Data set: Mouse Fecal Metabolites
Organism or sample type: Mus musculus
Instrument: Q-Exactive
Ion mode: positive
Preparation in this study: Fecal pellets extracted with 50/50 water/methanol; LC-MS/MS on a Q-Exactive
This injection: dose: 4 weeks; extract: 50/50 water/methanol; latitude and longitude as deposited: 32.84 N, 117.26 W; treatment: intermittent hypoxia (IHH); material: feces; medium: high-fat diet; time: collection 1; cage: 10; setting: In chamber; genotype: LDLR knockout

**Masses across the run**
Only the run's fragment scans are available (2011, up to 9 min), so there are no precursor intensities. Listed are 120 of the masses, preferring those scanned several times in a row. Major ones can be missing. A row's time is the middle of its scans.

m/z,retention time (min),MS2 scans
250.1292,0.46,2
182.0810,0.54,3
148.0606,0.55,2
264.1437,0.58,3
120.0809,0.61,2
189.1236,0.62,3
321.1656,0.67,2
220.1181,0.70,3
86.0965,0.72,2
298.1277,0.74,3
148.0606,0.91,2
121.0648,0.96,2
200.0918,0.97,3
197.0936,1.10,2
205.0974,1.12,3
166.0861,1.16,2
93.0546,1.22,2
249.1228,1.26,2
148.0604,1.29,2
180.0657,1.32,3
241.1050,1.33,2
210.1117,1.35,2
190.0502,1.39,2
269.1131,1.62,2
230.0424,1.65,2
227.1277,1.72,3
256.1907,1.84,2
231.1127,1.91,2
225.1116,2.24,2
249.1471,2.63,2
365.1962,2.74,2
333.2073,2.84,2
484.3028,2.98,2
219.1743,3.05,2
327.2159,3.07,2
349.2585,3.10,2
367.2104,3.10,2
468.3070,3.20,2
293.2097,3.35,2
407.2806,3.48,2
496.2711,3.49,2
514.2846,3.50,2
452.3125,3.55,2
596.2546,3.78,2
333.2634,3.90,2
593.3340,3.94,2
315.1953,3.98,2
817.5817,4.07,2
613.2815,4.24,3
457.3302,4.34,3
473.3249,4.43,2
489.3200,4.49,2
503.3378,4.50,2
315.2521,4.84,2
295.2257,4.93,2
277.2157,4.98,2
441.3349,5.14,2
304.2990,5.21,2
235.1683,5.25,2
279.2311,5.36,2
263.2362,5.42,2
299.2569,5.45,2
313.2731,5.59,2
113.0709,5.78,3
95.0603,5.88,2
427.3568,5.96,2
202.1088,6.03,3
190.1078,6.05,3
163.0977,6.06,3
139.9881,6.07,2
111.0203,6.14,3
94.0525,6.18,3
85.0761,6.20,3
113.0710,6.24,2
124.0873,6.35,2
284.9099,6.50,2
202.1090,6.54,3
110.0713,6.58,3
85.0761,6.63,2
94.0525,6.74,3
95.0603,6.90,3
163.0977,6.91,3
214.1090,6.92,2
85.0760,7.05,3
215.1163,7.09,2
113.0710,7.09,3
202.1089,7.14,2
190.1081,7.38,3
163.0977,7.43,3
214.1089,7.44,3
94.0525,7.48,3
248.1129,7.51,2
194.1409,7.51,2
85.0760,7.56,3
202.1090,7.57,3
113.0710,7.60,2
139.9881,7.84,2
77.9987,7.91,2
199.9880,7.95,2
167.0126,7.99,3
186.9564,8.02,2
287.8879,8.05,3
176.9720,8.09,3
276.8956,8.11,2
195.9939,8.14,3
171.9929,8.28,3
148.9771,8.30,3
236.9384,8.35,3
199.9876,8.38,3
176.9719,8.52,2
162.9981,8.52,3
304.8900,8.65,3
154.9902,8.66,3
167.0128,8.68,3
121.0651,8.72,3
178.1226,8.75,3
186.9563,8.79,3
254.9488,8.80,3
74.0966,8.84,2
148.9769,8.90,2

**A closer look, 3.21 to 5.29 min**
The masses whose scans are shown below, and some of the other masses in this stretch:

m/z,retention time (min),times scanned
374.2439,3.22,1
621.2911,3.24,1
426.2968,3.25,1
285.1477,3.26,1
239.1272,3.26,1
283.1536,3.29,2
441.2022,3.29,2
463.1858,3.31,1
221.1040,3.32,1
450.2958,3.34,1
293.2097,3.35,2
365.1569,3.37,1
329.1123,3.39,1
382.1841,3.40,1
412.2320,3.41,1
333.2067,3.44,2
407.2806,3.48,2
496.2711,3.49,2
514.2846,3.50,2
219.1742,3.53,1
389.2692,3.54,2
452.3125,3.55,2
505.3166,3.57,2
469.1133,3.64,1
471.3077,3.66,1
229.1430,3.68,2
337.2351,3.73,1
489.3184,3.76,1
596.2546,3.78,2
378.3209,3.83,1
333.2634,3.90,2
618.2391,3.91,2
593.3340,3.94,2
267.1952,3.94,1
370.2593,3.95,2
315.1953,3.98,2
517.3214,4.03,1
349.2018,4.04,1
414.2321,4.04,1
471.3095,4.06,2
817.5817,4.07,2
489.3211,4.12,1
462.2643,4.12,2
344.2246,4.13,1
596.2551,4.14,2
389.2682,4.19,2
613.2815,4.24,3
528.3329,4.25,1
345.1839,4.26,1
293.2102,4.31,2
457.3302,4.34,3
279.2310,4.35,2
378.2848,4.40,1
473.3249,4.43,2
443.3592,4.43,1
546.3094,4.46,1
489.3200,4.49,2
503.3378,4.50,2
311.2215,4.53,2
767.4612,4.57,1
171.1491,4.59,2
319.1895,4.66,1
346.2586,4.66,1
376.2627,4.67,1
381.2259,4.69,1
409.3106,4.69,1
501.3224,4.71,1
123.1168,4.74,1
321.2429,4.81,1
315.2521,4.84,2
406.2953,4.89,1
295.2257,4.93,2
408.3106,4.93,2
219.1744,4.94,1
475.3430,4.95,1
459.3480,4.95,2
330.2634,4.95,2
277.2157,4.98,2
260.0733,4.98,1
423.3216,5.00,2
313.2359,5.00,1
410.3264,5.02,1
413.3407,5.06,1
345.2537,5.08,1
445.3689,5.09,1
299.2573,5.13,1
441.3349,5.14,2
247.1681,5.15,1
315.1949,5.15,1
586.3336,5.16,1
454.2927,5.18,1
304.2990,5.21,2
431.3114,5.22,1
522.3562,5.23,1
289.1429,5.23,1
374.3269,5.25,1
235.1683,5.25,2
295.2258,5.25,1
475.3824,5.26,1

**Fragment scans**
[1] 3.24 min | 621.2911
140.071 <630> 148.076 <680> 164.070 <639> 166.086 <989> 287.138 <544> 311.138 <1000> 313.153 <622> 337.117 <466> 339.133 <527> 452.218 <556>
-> Ion C33H41N4O8+, likely [M+H]+ of C33H40N4O8; structure open. Confidence 0.98. Class: Tetrapyrroles and derivatives.
Peak formulas, by exact mass: m/z 140.071 C7H10NO2+; m/z 148.076 C9H10NO+; m/z 164.070 C9H10NO2+; m/z 166.086 C9H12NO2+; m/z 287.138 C16H19N2O3+; m/z 311.138 C18H19N2O3+; m/z 337.117 C19H17N2O4+; m/z 339.133 C19H19N2O4+; m/z 452.218 C25H30N3O5+

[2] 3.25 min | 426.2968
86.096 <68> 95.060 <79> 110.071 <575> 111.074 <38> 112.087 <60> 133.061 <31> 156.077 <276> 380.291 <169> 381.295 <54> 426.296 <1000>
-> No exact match. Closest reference: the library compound, CCCCCCCCCCCC(=O)NC(Cc1c[nH]cn1)C(=O)O ([M+H]+ 338.2438), shifted by +88.0524 (+C4H8O2). Ion C22H40N3O5+, neutral C22H39N3O5. Treat the relationship as a lead only.
Peak formulas, by exact mass: m/z 95.060 C5H7N2+; m/z 110.071 C5H8N3+; m/z 112.087 C5H10N3+; m/z 156.077 C6H10N3O2+; m/z 380.291 C21H38N3O3+; m/z 426.296 C22H40N3O5+ precursor

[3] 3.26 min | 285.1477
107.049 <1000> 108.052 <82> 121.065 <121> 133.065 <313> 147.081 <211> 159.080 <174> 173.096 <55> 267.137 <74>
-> [M+H-H2O]+ of Enterodiol (C18H22O4); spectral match. OCC(Cc1cccc(O)c1)C(CO)Cc1cccc(O)c1.
Peak formulas, by exact mass: m/z 107.049 C7H7O+ from *Cc1cccc(O)c1; m/z 121.065 C8H9O+; m/z 133.065 C9H9O+; m/z 147.081 C10H11O+; m/z 159.080 C11H11O+; m/z 173.096 C12H13O+; m/z 267.137 C18H19O2+

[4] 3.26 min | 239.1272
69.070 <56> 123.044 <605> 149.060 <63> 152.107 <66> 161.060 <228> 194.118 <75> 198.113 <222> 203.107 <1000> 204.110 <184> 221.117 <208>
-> Ion C13H19O4+, likely [M+H]+ of C13H18O4; structure open. Confidence 0.90.
Candidates for C13H18O4 [M+H]+, with the chance of each: 7-(3,5-dihydroxyphenyl)heptanoic acid, O=C(O)CCCCCCc1cc(O)cc(O)c1 (in silico), p=0.19; none of these, p=0.81
Peak formulas, by exact mass: m/z 69.070 C5H9+; m/z 123.044 C7H7O2+; m/z 149.060 C9H9O2+; m/z 161.060 C10H9O2+; m/z 203.107 C13H15O2+; m/z 221.117 C13H17O3+

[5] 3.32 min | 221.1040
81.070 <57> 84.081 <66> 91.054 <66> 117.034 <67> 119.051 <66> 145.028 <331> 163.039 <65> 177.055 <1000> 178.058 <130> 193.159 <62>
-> By mass alone: 91.054 C7H7+, 84.081 C5H10N+, 81.070 C6H9+.

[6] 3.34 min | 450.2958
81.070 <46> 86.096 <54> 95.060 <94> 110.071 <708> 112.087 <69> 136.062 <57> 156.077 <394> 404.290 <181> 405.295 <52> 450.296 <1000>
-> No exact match. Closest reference: FA 18:2 amide of histidine ([M+H]+ 418.3064), shifted by +31.9898 (+O2). Ion C24H40N3O5+, neutral C24H39N3O5. The link is tentative.
Peak formulas, by exact mass: m/z 81.070 C6H9+; m/z 95.060 C5H7N2+; m/z 110.071 C5H8N3+; m/z 112.087 C5H10N3+; m/z 156.077 C6H10N3O2+; m/z 404.290 C23H38N3O3+; m/z 450.296 C24H40N3O5+ precursor

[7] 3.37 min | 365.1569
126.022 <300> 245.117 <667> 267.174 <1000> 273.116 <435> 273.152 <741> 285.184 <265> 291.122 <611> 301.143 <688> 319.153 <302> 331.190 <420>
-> Losses from the precursor: CH2O2 to 319.153, CH2O2 + H2O to 301.143.

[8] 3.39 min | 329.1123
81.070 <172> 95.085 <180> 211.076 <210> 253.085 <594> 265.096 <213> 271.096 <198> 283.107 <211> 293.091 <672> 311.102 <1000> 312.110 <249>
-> Best ion formula, uncertain: C17H17N2O5+. Confidence 0.53.
Peak formulas, by exact mass: m/z 81.070 C6H9+; m/z 95.085 C7H11+; m/z 211.076 C14H11O2+; m/z 253.085 C16H13O3+; m/z 265.096 C16H13N2O2+; m/z 271.096 C16H15O4+; m/z 283.107 C16H15N2O3+; m/z 293.091 C17H13N2O3+; m/z 311.102 C17H15N2O4+

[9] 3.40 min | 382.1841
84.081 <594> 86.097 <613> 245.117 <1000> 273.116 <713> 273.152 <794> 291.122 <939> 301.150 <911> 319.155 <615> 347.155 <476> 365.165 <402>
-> The ion is C19H28NO7+. Confidence 0.94.
Peak formulas, by exact mass: m/z 245.117 C15H17O3+; m/z 291.122 C16H19O5+; m/z 319.155 C18H23O5+

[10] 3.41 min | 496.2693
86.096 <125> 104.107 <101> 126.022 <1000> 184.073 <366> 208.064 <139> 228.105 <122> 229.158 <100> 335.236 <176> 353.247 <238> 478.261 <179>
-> [M+H]+ of C26H41NO6S; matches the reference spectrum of CC(CCC(=O)NCCS(=O)(=O)O)C1CCC2C3C=CC4CC(=O)CCC4(C)C3CC(O)C12C.
Peak formulas, by exact mass: m/z 86.096 C5H12N+; m/z 126.022 C2H8NO3S+; m/z 208.064 C7H14NO4S+ from *C(C)CCC(=O)NCCS(=O)(=O)O; m/z 229.158 C16H21O+; m/z 335.236 C24H31O+; m/z 353.247 C24H33O2+; m/z 478.261 C26H40NO5S+

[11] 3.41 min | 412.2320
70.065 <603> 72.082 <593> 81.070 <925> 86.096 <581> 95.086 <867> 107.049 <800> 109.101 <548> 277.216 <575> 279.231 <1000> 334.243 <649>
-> By mass alone: 109.101 C8H13+, 95.086 C7H11+, 86.096 C5H12N+, 81.070 C6H9+, 72.082 C4H10N+, 70.065 C4H8N+. Often a marker: 86.096 (leucine or isoleucine immonium), 70.065 (proline immonium); isomers are possible.

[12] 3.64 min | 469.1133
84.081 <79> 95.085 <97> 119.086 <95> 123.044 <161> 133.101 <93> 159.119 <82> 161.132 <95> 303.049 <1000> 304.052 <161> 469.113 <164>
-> By mass alone: 161.132 C12H17+, 133.101 C10H13+, 119.086 C9H11+, 95.085 C7H11+, 84.081 C5H10N+.

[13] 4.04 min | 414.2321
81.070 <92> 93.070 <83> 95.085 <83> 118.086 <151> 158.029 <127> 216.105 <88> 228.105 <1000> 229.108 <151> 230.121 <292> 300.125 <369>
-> Formula candidates: C21H36NO5S+ 0.23. By mass alone: 118.086 C5H12NO2+, 95.085 C7H11+, 93.070 C7H9+, 81.070 C6H9+.

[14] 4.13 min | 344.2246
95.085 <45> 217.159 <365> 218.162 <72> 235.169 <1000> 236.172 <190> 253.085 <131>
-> Formula candidates: C18H34NO3S+ 0.21.

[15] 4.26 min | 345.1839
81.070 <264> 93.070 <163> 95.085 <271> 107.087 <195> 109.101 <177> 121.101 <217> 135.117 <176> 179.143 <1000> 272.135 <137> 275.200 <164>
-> By mass alone: 135.117 C10H15+, 109.101 C8H13+, 107.087 C8H11+, 95.085 C7H11+, 93.070 C7H9+, 81.070 C6H9+.

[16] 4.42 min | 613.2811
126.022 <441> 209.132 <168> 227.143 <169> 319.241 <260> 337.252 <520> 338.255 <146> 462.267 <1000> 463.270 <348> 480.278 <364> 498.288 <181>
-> Tentatively 3-Sulfocholyltaurine, CC(CCC(=O)NCCS(=O)(=O)O)C1CCC2C3C(O)CC4CC(OS(=O)(=O)O)CCC4(C)C3CC(O)C12C or a related isomer (C26H45NO10S2, [M+NH4]+). Confidence 0.52.
Candidates for C26H45NO10S2 [M+NH4]+, with the chance of each: 3-Sulfocholyltaurine, CC(CCC(=O)NCCS(=O)(=O)O)C1CCC2C3C(O)CC4CC(OS(=O)(=O)O)CCC4(C)C3CC(O)C12C, p=0.28; CC(CCC(=O)NCCS(=O)(=O)O)C1CCC2C3C(OS(=O)(=O)O)CC4CC(O)CCC4(C)C3CC(O)C12C, p=0.14; CC(CCC(=O)NCCS(=O)(=O)O)C1CCC2C3C(O)CC4CC(O)CCC4(C)C3CC(OS(=O)(=O)O)C12C (in silico), p=0.03; none of these, p=0.55
Peak formulas, by exact mass: m/z 126.022 C2H8NO3S+; m/z 227.143 C16H19O+; m/z 498.288 C23H48NO6S2+

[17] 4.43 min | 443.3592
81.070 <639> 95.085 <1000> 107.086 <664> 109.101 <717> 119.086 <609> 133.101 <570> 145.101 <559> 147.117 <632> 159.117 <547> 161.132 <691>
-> Formula candidates: C23H47N4O4+ 0.76; C28H47N2O2+ 0.09. The first would be C23H46N4O4 as [M+H]+. If C23H47N4O4+: fragment formulas: 161.132 C12H17+, 159.117 C12H15+, 147.117 C11H15+, 145.101 C11H13+, 133.101 C10H13+, 119.086 C9H11+, 109.101 C8H13+, 107.086 C8H11+, 95.085 C7H11+, 81.070 C6H9+.

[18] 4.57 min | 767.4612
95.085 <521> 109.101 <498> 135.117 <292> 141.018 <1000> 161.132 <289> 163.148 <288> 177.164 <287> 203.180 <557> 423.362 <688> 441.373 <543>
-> Likely Soyasaponin IV, CC1(C)CC(O)C2(C)CCC3(C)C(=CCC4C5(C)CCC(OC6OC(C(=O)O)C(O)C(O)C6OC6OCC(O)C(O)C6O)C(C)(CO)C5CCC43C)C2C1 or a close isomer (C41H66O13, [M+H]+). Confidence 0.81.
Candidates for C41H66O13 [M+H]+, with the chance of each: Soyasaponin IV, CC1(C)CC(O)C2(C)CCC3(C)C(=CCC4C5(C)CCC(OC6OC(C(=O)O)C(O)C(O)C6OC6OCC(O)C(O)C6O)C(C)(CO)C5CCC43C)C2C1, p=0.30; CC1(C)CC(O)C2(C)CCC3(C)C(=CCC4C5(C)CCC(OC6OC(C(=O)O)C(O)C(O)C6OC6OC(CO)C(O)C6O)C(C)(CO)C5CCC43C)C2C1, p=0.05; none of these, p=0.65
Peak formulas, by exact mass: m/z 95.085 C7H11+; m/z 109.101 C8H13+; m/z 135.117 C10H15+; m/z 141.018 C6H5O4+; m/z 161.132 C12H17+; m/z 163.148 C12H19+; m/z 177.164 C13H21+; m/z 203.180 C15H23+; m/z 423.362 C30H47O+; m/z 441.373 C30H49O2+

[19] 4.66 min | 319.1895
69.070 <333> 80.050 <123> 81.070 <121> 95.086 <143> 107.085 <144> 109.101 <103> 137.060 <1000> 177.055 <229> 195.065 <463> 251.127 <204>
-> Best ion formula, uncertain: C19H27O4+. Confidence 0.76.
Peak formulas, by exact mass: m/z 69.070 C5H9+; m/z 81.070 C6H9+; m/z 95.086 C7H11+; m/z 107.085 C8H11+; m/z 109.101 C8H13+; m/z 137.060 C8H9O2+; m/z 177.055 C10H9O3+; m/z 195.065 C10H11O4+; m/z 251.127 C14H19O4+

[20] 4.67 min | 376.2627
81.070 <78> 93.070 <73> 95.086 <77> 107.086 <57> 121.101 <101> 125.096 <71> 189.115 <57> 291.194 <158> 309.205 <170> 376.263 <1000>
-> By mass alone: 107.086 C8H11+, 95.086 C7H11+, 93.070 C7H9+, 81.070 C6H9+.

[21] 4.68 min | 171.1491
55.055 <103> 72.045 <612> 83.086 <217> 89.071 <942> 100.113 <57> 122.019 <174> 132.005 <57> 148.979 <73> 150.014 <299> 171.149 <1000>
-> Tentatively 3-Cyclohexyl-1,1-dimethylurea, CN(C)C(=O)NC1CCCCC1 (C9H18N2O, [M+H]+). Confidence 0.62.
Candidates for C9H18N2O [M+H]+, with the chance of each: 3-Cyclohexyl-1,1-dimethylurea, CN(C)C(=O)NC1CCCCC1, p=0.62; none of these, p=0.38
Peak formulas, by exact mass: m/z 55.055 C4H7+; m/z 72.045 C3H6NO+; m/z 83.086 C6H11+; m/z 89.071 C3H9N2O+; m/z 100.113 C6H14N+; m/z 171.149 C9H19N2O+ precursor

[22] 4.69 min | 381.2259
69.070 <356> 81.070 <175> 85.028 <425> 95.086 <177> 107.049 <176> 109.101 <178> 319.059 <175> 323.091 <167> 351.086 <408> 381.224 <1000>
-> By mass alone: 109.101 C8H13+, 95.086 C7H11+, 85.028 C4H5O2+, 81.070 C6H9+, 69.070 C5H9+.

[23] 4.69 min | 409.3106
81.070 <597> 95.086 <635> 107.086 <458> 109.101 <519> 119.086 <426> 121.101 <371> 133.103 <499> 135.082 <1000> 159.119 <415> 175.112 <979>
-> By mass alone: 119.086 C9H11+, 109.101 C8H13+, 107.086 C8H11+, 95.086 C7H11+, 81.070 C6H9+.

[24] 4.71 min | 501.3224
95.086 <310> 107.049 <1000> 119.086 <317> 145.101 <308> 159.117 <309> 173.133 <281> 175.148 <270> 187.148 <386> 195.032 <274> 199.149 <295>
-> The ion is C30H45O6+. A better scan would help confirm this. Confidence 0.98.
Peak formulas, by exact mass: m/z 95.086 C7H11+; m/z 107.049 C7H7O+; m/z 119.086 C9H11+; m/z 145.101 C11H13+; m/z 159.117 C12H15+; m/z 173.133 C13H17+; m/z 175.148 C13H19+; m/z 187.148 C14H19+; m/z 199.149 C15H19+

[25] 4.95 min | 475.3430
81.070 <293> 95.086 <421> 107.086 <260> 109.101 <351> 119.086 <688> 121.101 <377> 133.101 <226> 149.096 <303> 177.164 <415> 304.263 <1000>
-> Level 3: related to the [M+H]+ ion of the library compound, CC(C(O)C=CC(C)(C)O)C1CCC2(C)C3C(=O)C=C4C(CCC(O)C4(C)C)C3(C)CCC12C, with +O -CH2 (+1.9793 Da). So [M+H]+ of C29H46O5. The scaffold is a hypothesis.
Peak formulas, by exact mass: m/z 81.070 C6H9+; m/z 95.086 C7H11+; m/z 107.086 C8H11+; m/z 109.101 C8H13+; m/z 119.086 C9H11+; m/z 133.101 C10H13+; m/z 149.096 C10H13O+

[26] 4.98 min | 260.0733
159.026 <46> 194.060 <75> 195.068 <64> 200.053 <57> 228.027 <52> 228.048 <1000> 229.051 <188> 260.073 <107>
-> Ion C14H14NO2S+, likely [M+H]+ of C14H13NO2S; structure open. Confidence 0.92.
Peak formulas, by exact mass: m/z 159.026 C10H7S+; m/z 194.060 C13H8NO+; m/z 200.053 C12H10NS+; m/z 228.048 C13H10NOS+; m/z 260.073 C14H14NO2S+ precursor

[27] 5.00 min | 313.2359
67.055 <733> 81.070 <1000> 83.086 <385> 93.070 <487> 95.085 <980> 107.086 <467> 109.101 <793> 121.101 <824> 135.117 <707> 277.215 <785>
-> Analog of FA 18:2;O; mass difference +15.9949, +O. That gives C18H32O4 ([M+H]+). Most simply an extra oxygen (hydroxylated or oxidized form), position undetermined. The formula is firmer than the structure.
Peak formulas, by exact mass: m/z 67.055 C5H7+; m/z 81.070 C6H9+; m/z 83.086 C6H11+; m/z 93.070 C7H9+; m/z 95.085 C7H11+; m/z 107.086 C8H11+; m/z 109.101 C8H13+; m/z 135.117 C10H15+; m/z 277.215 C18H29O2+

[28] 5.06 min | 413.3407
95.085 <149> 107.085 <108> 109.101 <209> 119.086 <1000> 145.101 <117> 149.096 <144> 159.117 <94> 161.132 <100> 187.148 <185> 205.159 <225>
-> Best ion formula, uncertain: C28H45O2+. Confidence 0.86.
Candidates for C28H44O2 [M+H]+, with the chance of each: 25-hydroxyvitamin D2, C=C1CCC(O)CC1=CC=C1CCCC2(C)C1CCC2C(C)C=CC(C)C(C)(C)O, p=0.14; none of these, p=0.86
Peak formulas, by exact mass: m/z 95.085 C7H11+; m/z 107.085 C8H11+; m/z 109.101 C8H13+; m/z 119.086 C9H11+; m/z 145.101 C11H13+; m/z 149.096 C10H13O+; m/z 159.117 C12H15+; m/z 161.132 C12H17+; m/z 187.148 C14H19+; m/z 205.159 C14H21O+

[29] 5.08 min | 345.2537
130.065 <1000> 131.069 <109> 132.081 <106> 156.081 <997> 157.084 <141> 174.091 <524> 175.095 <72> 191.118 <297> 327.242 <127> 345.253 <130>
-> Ion C21H33N2O2+, likely [M+H]+ of C21H32N2O2; structure open. Confidence 0.97. Class: Indoles and derivatives.
Candidates for C21H32N2O2 [M+H]+, with the chance of each: CCCCCCCCCC(=O)NC(CO)Cc1c[nH]c2ccccc12 (in silico), p=0.21; none of these, p=0.79
Peak formulas, by exact mass: m/z 130.065 C9H8N+; m/z 132.081 C9H10N+; m/z 156.081 C11H10N+; m/z 174.091 C11H12NO+; m/z 191.118 C11H15N2O+; m/z 327.242 C21H31N2O+; m/z 345.253 C21H33N2O2+ precursor

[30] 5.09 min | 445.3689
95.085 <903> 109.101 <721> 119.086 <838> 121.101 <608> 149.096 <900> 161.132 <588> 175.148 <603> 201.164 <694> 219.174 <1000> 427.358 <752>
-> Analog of Allobetulin (CC1(C)CCC23CCC4(C)C(CCC5C6(C)CCC(O)C(C)(C)C6CCC54C)C2C1OC3); mass difference +1.9793, +O -CH2. That gives C29H48O3 ([M+H]+). The formula is firmer than the structure.
Peak formulas, by exact mass: m/z 95.085 C7H11+; m/z 109.101 C8H13+; m/z 119.086 C9H11+; m/z 149.096 C10H13O+; m/z 161.132 C12H17+; m/z 175.148 C13H19+; m/z 201.164 C15H21+; m/z 219.174 C15H23O+; m/z 427.358 C29H47O2+

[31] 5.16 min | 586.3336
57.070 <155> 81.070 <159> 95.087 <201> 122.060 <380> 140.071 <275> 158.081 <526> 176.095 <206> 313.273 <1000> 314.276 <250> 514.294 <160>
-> Best ion formula, uncertain: C26H53NO11P+. Confidence 0.72.
Peak formulas, by exact mass: m/z 57.070 C4H9+; m/z 81.070 C6H9+; m/z 95.087 C7H11+; m/z 122.060 C7H8NO+; m/z 140.071 C7H10NO2+; m/z 158.081 C7H12NO3+; m/z 313.273 C19H37O3+; m/z 514.294 C26H45NO7P+

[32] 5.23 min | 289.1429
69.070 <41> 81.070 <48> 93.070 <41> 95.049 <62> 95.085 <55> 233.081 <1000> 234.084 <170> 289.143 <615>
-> Ion C17H21O4+, likely [M+H]+ of C17H20O4; structure open. Confidence 0.95.
Peak formulas, by exact mass: m/z 69.070 C5H9+; m/z 81.070 C6H9+; m/z 93.070 C7H9+; m/z 95.049 C6H7O+; m/z 95.085 C7H11+; m/z 233.081 C13H13O4+; m/z 289.143 C17H21O4+ precursor

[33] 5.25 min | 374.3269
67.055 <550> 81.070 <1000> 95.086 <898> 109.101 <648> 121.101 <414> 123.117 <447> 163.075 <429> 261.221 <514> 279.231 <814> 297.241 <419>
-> Ion C21H44NO4+, likely [M+NH4]+ of C21H40O4; structure open. Confidence 0.89.
Peak formulas, by exact mass: m/z 67.055 C5H7+; m/z 81.070 C6H9+; m/z 95.086 C7H11+; m/z 109.101 C8H13+; m/z 123.117 C9H15+; m/z 261.221 C18H29O+; m/z 279.231 C18H31O2+; m/z 297.241 C18H33O3+

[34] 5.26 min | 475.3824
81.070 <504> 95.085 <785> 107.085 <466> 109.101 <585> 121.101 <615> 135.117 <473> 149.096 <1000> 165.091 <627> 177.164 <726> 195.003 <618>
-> By mass alone: 135.117 C10H15+, 109.101 C8H13+, 107.085 C8H11+, 95.085 C7H11+, 81.070 C6H9+.

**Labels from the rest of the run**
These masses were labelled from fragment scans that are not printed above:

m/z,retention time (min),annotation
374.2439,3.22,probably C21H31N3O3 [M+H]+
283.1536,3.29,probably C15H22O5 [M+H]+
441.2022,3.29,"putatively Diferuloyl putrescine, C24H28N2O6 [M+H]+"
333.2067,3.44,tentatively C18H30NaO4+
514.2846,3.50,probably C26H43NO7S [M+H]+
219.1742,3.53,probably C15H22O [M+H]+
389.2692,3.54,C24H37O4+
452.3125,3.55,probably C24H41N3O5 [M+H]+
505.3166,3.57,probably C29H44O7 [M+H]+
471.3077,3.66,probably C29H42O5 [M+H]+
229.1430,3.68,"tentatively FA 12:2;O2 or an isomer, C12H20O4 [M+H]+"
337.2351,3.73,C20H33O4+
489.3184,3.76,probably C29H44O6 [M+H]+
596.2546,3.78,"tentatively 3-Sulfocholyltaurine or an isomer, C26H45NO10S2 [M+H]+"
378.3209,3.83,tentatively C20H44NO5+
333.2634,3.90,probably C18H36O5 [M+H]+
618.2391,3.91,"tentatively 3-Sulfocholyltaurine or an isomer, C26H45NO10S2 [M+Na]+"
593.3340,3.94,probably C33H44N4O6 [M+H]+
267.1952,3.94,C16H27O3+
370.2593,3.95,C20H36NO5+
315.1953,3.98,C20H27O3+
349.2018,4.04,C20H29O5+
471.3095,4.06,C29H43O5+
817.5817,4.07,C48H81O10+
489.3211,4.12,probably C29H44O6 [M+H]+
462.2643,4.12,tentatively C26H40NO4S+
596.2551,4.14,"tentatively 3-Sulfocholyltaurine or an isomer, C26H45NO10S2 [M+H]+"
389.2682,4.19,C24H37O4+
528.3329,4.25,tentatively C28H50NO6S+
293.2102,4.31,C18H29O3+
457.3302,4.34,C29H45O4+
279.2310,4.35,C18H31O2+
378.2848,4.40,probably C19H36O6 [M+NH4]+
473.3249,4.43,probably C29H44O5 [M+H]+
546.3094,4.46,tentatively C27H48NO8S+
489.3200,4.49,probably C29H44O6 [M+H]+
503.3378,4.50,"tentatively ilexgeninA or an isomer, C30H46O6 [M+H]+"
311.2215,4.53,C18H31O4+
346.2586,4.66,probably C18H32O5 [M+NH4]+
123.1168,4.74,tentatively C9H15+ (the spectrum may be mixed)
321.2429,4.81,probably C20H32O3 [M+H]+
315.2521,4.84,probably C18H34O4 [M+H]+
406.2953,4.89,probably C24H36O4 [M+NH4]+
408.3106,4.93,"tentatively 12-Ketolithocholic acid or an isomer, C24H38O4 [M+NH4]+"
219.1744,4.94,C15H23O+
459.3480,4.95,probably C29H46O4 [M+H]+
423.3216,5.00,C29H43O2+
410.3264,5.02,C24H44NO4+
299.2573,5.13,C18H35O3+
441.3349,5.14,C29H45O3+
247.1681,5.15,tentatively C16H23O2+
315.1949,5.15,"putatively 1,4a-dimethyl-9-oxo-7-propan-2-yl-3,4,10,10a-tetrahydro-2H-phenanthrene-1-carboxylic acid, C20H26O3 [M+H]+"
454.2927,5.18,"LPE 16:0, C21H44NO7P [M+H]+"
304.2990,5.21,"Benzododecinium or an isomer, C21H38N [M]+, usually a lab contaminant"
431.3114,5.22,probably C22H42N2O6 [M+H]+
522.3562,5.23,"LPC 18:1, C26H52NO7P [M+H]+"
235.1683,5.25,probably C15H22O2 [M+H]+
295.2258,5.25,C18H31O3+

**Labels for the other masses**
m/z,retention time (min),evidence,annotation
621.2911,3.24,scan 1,probably C33H40N4O8 [M+H]+
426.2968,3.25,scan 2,probably C22H39N3O5 [M+H]+
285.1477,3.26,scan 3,"putatively Enterodiol, C18H22O4 [M+H-H2O]+"
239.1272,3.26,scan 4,probably C13H18O4 [M+H]+
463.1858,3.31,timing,probably [M+Na]+ of the molecule that gives 441.2022 (putatively Diferuloyl putrescine)
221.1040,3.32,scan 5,unknown
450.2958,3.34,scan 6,probably C24H39N3O5 [M+H]+
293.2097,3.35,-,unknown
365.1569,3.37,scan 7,unknown
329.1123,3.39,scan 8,tentatively C17H17N2O5+
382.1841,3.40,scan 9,C19H28NO7+
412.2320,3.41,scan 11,unknown
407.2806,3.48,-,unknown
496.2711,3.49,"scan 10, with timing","putatively CC(CCC(=O)NCCS(=O)(=O)O)C1CCC2C3C=CC4CC(=O)CCC4(C)C3CC(O)C12C, C26H41NO6S [M+H]+, though it may just be [M+H-H2O]+ of the molecule that gives 514.2846 (C26H43NO7S)"
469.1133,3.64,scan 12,unknown
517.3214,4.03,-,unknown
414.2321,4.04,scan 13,unknown
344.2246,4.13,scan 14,unknown
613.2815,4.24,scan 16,"tentatively 3-Sulfocholyltaurine or an isomer, C26H45NO10S2 [M+NH4]+"
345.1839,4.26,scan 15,unknown
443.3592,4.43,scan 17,unknown
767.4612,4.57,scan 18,"likely Soyasaponin IV or an isomer, C41H66O13 [M+H]+"
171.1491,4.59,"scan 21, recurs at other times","tentatively 3-Cyclohexyl-1,1-dimethylurea, C9H18N2O [M+H]+ (perhaps background, or a peak's tail)"
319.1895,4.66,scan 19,tentatively C19H27O4+
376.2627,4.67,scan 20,unknown
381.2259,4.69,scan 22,unknown
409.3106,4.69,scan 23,unknown
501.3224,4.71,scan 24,probably C30H45O6+
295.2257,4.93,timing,probably [M+H-H2O]+ of the molecule that gives 313.2359 (C18H32O4)
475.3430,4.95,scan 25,probably C29H46O5 [M+H]+
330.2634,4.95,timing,probably [M+NH4]+ of the molecule that gives 313.2359 (C18H32O4)
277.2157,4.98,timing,probably [M+H-2H2O]+ of the molecule that gives 313.2359 (C18H32O4)
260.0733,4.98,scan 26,probably C14H13NO2S [M+H]+
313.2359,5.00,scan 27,probably C18H32O4 [M+H]+
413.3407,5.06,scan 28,tentatively C28H45O2+
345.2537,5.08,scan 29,probably C21H32N2O2 [M+H]+
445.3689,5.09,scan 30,probably C29H48O3 [M+H]+
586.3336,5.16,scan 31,tentatively C26H53NO11P+
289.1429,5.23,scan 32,probably C17H20O4 [M+H]+
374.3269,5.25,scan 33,probably C21H40O4 [M+NH4]+
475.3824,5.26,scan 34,unknown

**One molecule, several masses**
- At 3.29 min, 2 masses probably come from one molecule, putatively Diferuloyl putrescine (C24H28N2O6): 441.2022 [M+H]+ and 463.1858 [M+Na]+.
- At 5.00 min, 4 masses probably come from one molecule, C18H32O4: 313.2359 [M+H]+, 330.2634 [M+NH4]+, 295.2257 [M+H-H2O]+ and 277.2157 [M+H-2H2O]+.